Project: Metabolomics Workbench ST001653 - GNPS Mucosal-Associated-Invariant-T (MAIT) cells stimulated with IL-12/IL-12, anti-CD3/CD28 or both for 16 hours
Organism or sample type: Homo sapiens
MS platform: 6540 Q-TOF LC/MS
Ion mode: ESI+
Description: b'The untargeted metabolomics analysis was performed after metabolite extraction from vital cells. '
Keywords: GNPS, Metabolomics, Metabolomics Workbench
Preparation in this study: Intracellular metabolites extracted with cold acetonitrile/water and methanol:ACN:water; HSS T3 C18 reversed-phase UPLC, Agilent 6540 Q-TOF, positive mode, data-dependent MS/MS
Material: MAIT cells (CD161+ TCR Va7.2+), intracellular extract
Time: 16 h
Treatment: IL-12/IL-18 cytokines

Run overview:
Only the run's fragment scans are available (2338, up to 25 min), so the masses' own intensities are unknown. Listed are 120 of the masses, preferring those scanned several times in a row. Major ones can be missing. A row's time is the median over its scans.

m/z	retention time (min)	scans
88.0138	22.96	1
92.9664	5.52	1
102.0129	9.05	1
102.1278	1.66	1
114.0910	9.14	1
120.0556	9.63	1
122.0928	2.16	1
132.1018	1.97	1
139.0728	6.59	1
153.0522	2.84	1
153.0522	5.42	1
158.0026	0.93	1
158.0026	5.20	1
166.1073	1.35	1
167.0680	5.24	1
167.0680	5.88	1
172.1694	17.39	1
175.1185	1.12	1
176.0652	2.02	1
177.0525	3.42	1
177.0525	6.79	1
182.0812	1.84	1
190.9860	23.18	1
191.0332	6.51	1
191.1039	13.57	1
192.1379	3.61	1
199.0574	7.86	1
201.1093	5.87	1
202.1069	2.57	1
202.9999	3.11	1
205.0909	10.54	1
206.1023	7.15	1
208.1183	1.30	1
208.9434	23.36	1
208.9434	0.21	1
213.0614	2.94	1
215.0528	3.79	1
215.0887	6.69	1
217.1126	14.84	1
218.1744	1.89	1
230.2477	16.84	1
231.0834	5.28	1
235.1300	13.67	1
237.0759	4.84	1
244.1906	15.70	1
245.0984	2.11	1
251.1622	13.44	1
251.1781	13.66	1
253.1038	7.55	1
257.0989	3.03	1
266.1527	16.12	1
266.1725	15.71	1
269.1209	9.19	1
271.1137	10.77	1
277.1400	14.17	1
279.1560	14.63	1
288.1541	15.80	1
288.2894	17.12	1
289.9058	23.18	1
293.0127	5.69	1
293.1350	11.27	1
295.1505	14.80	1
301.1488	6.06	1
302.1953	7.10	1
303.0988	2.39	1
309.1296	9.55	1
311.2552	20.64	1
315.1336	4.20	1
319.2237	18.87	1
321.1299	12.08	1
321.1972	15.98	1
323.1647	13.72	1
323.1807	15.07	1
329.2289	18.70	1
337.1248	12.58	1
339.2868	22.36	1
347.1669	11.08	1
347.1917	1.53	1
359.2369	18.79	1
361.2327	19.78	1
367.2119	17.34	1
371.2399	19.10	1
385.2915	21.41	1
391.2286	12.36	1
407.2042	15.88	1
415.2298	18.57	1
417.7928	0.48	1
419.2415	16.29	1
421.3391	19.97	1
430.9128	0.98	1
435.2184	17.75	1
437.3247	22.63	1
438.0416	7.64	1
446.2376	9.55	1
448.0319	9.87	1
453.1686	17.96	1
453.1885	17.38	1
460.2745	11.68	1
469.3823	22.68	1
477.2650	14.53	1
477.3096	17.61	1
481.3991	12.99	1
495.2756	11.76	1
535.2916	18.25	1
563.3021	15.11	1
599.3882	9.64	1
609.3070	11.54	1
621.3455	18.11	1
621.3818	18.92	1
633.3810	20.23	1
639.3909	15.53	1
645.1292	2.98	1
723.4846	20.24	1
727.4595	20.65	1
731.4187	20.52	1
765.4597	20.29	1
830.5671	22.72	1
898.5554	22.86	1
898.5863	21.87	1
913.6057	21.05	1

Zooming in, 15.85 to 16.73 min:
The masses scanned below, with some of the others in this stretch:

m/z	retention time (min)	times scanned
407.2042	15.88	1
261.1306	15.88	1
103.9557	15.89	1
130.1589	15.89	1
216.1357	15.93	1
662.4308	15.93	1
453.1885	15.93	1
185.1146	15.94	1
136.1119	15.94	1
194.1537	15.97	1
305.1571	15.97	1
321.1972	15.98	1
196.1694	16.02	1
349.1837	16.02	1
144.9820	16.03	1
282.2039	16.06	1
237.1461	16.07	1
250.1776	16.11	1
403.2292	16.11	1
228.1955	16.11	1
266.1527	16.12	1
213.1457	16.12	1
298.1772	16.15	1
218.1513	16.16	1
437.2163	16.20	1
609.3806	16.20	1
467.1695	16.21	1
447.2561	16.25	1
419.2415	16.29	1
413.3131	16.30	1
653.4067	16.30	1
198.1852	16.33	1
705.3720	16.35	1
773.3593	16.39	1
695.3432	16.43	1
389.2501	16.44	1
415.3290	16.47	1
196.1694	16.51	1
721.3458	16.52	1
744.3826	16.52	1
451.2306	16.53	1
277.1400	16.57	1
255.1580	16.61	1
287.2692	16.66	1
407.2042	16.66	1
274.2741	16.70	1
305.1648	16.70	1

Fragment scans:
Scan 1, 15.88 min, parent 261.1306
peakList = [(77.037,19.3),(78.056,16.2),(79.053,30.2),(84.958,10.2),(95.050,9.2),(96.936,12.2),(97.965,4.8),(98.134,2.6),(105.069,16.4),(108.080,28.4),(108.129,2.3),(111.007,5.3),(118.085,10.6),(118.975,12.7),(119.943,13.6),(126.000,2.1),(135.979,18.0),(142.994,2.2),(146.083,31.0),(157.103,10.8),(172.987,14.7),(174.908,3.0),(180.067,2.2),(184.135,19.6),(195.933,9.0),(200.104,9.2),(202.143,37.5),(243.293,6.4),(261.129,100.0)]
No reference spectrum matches. No confident formula.

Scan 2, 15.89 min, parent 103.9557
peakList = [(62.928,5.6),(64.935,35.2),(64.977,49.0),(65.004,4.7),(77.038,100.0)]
Reads as inorganic or metal-containing ion. This scan alone may not settle the call. Confidence 0.77.

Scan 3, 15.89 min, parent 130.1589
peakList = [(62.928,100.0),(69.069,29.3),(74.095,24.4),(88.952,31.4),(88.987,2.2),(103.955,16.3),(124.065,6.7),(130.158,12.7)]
Ion formula probably C8H20N+. Much of the strong signal is not assigned to this ion.

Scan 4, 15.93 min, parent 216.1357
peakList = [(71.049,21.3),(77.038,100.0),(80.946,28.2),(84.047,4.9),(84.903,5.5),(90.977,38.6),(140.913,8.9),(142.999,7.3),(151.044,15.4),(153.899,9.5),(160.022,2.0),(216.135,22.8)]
Ion formula C12H19NNaO+; adduct and structure open. This ion alone may not settle the call. Confidence 0.98.
Peaks: 216.135: C12H19NNaO+ (precursor); 77.038: C6H5+ loss of C6H14NNaO; 71.049: C4H7O+ loss of C8H12NNa

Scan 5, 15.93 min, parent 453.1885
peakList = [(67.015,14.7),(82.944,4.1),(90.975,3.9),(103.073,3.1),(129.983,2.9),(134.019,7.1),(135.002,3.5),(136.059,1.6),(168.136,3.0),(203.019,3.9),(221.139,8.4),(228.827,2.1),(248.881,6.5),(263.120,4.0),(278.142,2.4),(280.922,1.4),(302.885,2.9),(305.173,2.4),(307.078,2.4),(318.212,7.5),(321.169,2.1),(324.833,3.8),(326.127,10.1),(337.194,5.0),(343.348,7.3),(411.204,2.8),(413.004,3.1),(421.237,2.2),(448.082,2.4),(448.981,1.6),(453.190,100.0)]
Ion formula probably C24H30NaO7+. This scan alone may not settle the call.

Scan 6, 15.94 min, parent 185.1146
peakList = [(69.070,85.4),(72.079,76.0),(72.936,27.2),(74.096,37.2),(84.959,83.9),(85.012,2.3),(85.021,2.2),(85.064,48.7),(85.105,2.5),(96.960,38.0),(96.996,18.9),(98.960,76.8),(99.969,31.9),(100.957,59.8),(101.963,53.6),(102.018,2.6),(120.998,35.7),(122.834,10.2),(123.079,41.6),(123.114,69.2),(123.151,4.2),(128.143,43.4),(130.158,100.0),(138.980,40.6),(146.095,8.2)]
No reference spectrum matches. No confident formula.

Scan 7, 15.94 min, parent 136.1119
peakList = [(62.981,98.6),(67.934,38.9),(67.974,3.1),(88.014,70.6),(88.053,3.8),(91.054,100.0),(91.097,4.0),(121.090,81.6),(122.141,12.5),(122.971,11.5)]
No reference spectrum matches. No confident formula. Mass differences fit C2H7N to 91.054.

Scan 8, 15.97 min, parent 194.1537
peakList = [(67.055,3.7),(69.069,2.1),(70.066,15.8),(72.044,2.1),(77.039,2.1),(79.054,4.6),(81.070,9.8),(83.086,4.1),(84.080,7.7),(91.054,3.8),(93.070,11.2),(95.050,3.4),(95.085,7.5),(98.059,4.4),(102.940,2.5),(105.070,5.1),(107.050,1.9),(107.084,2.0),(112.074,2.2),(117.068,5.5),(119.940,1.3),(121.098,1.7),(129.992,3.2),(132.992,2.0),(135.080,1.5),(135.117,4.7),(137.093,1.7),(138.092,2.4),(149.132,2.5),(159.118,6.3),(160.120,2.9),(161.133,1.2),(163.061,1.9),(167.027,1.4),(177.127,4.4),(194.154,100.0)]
Ion formula C12H20NO+; adduct and structure open. Confidence 1.00.
Peaks: 194.154: C12H20NO+ (precursor); 177.127: C12H17O+ loss of NH3; 159.118: C12H15+ loss of H2O + NH3; 149.132: C11H17+ loss of CH3NO; 138.092: C8H12NO+ loss of C4H8; 135.117: C10H15+ loss of C2H5NO; 135.080: C9H11O+ loss of C3H9N; 107.050: C7H7O+ loss of C5H13N; 105.070: C8H9+ loss of C4H11NO; 98.059: C5H8NO+ loss of C7H12; 95.085: C7H11+ loss of C5H9NO; 93.070: C7H9+ loss of C5H11NO; 91.054: C7H7+ loss of C5H13NO; 84.080: C5H10N+ loss of C7H10O; 83.086: C6H11+ loss of C6H9NO; 81.070: C6H9+ loss of C6H11NO; 79.054: C6H7+ loss of C6H13NO; 77.039: C6H5+ loss of C6H15NO; 72.044: C3H6NO+ loss of C9H14; 70.066: C4H8N+ loss of C8H12O; 69.069: C5H9+ loss of C7H11NO

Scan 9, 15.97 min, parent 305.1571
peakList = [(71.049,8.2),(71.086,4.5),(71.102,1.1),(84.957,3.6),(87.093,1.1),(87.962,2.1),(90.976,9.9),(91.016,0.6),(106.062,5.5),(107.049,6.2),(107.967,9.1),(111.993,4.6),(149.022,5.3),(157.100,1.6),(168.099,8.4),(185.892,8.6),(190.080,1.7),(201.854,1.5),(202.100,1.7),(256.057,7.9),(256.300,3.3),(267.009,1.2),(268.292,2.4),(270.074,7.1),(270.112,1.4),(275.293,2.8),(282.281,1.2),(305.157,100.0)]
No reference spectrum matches. No confident formula.

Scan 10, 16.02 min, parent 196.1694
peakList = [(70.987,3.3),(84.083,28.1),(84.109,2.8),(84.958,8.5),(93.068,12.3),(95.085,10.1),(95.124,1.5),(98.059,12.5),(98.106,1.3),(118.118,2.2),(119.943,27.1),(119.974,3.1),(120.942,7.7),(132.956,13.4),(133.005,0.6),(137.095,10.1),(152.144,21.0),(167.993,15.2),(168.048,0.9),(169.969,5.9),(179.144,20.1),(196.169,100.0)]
Ion formula probably C12H22NO+.

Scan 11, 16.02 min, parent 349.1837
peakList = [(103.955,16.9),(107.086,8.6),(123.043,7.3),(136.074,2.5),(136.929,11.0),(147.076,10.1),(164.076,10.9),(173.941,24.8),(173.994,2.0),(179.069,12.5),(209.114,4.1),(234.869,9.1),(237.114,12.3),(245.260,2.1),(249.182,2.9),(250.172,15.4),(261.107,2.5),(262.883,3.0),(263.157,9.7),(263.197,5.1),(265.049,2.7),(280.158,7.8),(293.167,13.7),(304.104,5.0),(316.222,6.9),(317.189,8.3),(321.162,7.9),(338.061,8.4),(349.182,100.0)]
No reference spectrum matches. No confident formula.

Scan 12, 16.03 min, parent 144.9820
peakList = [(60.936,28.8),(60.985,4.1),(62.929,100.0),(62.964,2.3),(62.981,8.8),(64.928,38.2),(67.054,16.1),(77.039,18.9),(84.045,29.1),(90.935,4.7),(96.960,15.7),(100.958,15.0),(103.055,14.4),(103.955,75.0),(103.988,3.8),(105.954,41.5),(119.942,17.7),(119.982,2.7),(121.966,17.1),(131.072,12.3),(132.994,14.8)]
Reads as inorganic or metal-containing ion. Confidence 0.65.

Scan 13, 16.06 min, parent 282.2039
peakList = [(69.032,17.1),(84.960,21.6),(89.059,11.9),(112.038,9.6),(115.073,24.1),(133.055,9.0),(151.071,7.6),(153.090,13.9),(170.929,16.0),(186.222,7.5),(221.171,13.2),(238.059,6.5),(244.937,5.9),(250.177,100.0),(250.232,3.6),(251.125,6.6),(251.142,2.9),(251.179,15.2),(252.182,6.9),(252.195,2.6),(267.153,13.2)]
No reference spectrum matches. No confident formula. Mass differences fit CH4O to 250.177.

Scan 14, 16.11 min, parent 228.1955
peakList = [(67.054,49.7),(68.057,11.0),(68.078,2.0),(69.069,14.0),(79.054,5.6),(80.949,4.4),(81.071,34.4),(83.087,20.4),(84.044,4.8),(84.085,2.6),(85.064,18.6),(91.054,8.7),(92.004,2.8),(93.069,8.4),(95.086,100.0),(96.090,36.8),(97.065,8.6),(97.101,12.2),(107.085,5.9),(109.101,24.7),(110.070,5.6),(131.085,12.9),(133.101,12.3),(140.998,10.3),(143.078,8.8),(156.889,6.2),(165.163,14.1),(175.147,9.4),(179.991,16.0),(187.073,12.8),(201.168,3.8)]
Ion formula C13H26NO2+; adduct and structure open. Confidence 0.99.
Peaks: 165.163: C12H21+ loss of CH5NO2; 133.101: C10H13+; 109.101: C8H13+ loss of C5H13NO2; 107.085: C8H11+; 97.101: C7H13+ loss of C6H13NO2; 97.065: C6H9O+ loss of C7H17NO; 95.086: C7H11+ loss of C6H15NO2; 93.069: C7H9+; 91.054: C7H7+; 85.064: C5H9O+ loss of C8H17NO; 84.044: C4H6NO+ loss of C9H20O; 79.054: C6H7+; 69.069: C5H9+ loss of C8H17NO2; 67.054: C5H7+ loss of C8H19NO2

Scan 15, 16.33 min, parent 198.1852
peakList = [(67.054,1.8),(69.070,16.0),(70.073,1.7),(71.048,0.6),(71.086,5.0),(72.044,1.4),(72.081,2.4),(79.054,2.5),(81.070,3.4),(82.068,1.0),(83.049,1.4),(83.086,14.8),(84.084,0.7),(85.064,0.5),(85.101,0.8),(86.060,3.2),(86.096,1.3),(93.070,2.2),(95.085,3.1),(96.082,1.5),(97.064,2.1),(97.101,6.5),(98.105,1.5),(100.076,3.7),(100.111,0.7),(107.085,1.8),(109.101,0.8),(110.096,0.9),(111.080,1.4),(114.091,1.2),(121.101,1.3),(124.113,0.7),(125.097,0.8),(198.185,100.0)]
Ion formula C12H24NO+; adduct and structure open. Confidence 1.00.
Peaks: 198.185: C12H24NO+ (precursor); 125.097: C8H13O+ loss of C4H11N; 124.113: C8H14N+ loss of C4H10O; 121.101: C9H13+; 114.091: C6H12NO+ loss of C6H12; 111.080: C7H11O+ loss of C5H13N; 110.096: C7H12N+ loss of C5H12O; 109.101: C8H13+ loss of C4H11NO; 107.085: C8H11+; 100.076: C5H10NO+ loss of C7H14; 97.101: C7H13+ loss of C5H11NO; 97.064: C6H9O+ loss of C6H15N; 95.085: C7H11+ loss of C5H13NO; 93.070: C7H9+; 86.096: C5H12N+ loss of C7H12O; 86.060: C4H8NO+ loss of C8H16; 85.101: C6H13+ loss of C6H11NO; 83.086: C6H11+ loss of C6H13NO; 83.049: C5H7O+ loss of C7H17N; 81.070: C6H9+ loss of C6H15NO; 79.054: C6H7+; 72.081: C4H10N+ loss of C8H14O; 72.044: C3H6NO+ loss of C9H18; 71.086: C5H11+ loss of C7H13NO; 69.070: C5H9+ loss of C7H15NO; 67.054: C5H7+ loss of C7H17NO

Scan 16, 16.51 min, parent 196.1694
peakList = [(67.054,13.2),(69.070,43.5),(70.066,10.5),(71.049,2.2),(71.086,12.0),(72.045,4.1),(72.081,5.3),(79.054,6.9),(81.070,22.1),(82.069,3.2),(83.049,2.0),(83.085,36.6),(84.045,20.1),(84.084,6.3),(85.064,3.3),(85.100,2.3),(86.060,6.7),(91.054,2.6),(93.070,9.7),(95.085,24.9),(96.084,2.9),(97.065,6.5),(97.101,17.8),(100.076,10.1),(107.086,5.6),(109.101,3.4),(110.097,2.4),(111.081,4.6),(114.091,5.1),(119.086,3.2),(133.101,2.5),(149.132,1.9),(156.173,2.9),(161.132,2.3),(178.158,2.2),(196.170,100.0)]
Ion formula C12H22NO+; adduct and structure open. Confidence 0.99.
Peaks: 196.170: C12H22NO+ (precursor); 178.158: C12H20N+ loss of H2O; 161.132: C12H17+ loss of H2O + NH3; 149.132: C11H17+ loss of CH5NO; 133.101: C10H13+; 119.086: C9H11+; 114.091: C6H12NO+ loss of C6H10; 111.081: C7H11O+ loss of C5H11N; 110.097: C7H12N+ loss of C5H10O; 109.101: C8H13+ loss of C4H9NO; 107.086: C8H11+ loss of C4H11NO; 100.076: C5H10NO+ loss of C7H12; 97.101: C7H13+ loss of C5H9NO; 97.065: C6H9O+ loss of C6H13N; 95.085: C7H11+ loss of C5H11NO; 93.070: C7H9+ loss of C5H13NO; 91.054: C7H7+; 86.060: C4H8NO+ loss of C8H14; 85.100: C6H13+ loss of C6H9NO; 85.064: C5H9O+ loss of C7H13N; 84.045: C4H6NO+ loss of C8H16; 83.085: C6H11+ loss of C6H11NO; 83.049: C5H7O+ loss of C7H15N; 81.070: C6H9+ loss of C6H13NO; 79.054: C6H7+ loss of C6H15NO; 72.081: C4H10N+ loss of C8H12O; 72.045: C3H6NO+ loss of C9H16; 71.086: C5H11+ loss of C7H11NO; 71.049: C4H7O+ loss of C8H15N; 69.070: C5H9+ loss of C7H13NO; 67.054: C5H7+ loss of C7H15NO

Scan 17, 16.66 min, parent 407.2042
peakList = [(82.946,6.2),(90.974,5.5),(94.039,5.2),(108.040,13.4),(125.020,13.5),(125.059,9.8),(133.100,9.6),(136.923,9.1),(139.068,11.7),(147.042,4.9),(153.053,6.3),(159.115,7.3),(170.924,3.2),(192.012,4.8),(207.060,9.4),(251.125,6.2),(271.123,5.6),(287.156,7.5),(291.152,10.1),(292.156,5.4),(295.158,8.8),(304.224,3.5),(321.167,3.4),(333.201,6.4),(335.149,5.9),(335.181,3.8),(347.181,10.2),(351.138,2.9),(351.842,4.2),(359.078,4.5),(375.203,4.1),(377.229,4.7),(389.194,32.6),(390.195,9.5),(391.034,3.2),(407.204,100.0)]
Ion formula probably C20H32NaO7+.

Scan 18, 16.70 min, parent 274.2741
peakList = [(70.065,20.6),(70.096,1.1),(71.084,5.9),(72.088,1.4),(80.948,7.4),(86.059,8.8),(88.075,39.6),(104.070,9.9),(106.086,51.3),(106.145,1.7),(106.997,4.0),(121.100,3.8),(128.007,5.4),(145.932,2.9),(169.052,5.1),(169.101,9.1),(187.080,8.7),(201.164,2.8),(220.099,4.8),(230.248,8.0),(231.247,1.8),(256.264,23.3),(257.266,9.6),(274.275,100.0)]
Likely formula C16H35NO2 ([M+H]+, ion C16H36NO2+). Confidence 0.93.
Candidates, with the chance of each: Lauryldiethanolamine, CCCCCCCCCCCCN(CCO)CCO as [M+H]+, p=0.34; Palmitic acid, CCCCCCCCCCCCCCCC(=O)O as [M+NH4]+, p=0.12; none of these, p=0.54
Peaks: 274.275: C16H36NO2+ (precursor); 256.264: C16H34NO+ loss of H2O; 230.248: C14H32NO+ loss of C2H4O; 121.100: C9H13+; 106.086: C4H12NO2+ loss of C12H24; 104.070: C4H10NO2+ loss of C12H26; 88.075: C4H10NO+ loss of C12H26O; 86.059: C4H8NO+; 70.065: C4H8N+

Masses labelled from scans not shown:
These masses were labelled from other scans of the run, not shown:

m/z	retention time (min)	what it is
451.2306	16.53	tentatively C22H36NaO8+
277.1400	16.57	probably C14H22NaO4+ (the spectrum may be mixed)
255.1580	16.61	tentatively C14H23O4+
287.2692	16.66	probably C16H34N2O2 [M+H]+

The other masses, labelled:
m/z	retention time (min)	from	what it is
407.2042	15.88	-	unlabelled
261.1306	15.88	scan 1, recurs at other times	unlabelled (perhaps background, or a peak's tail)
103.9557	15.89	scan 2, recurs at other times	probably an inorganic or metal-containing ion (perhaps background, or a peak's tail)
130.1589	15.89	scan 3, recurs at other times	tentatively C8H20N+ (the spectrum may be mixed) (perhaps background, or a peak's tail)
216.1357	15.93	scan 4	probably C12H19NNaO+
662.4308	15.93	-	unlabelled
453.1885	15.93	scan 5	tentatively C24H30NaO7+
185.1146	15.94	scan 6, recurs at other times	unlabelled (perhaps background, or a peak's tail)
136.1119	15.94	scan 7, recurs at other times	unlabelled (perhaps background, or a peak's tail)
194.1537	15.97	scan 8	C12H20NO+
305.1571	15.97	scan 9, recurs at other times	unlabelled (perhaps background, or a peak's tail)
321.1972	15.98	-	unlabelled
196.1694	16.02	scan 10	tentatively C12H22NO+
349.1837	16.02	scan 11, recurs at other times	unlabelled (perhaps background, or a peak's tail)
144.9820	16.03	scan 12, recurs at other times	probably an inorganic or metal-containing ion (perhaps background, or a peak's tail)
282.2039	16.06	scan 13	unlabelled
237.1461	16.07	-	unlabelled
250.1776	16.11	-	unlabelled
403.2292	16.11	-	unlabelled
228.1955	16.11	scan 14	C13H26NO2+
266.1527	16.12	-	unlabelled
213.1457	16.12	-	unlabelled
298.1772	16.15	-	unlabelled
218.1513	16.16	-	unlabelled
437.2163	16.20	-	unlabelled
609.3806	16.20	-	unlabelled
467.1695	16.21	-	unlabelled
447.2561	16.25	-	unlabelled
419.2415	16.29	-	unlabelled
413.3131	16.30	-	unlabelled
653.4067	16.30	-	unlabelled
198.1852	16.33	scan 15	C12H24NO+
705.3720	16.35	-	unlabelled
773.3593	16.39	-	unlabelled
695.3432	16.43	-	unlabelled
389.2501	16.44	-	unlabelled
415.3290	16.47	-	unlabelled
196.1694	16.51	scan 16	C12H22NO+
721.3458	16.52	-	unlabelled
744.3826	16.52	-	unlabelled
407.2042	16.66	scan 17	tentatively C20H32NaO7+
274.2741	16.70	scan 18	probably C16H35NO2 [M+H]+
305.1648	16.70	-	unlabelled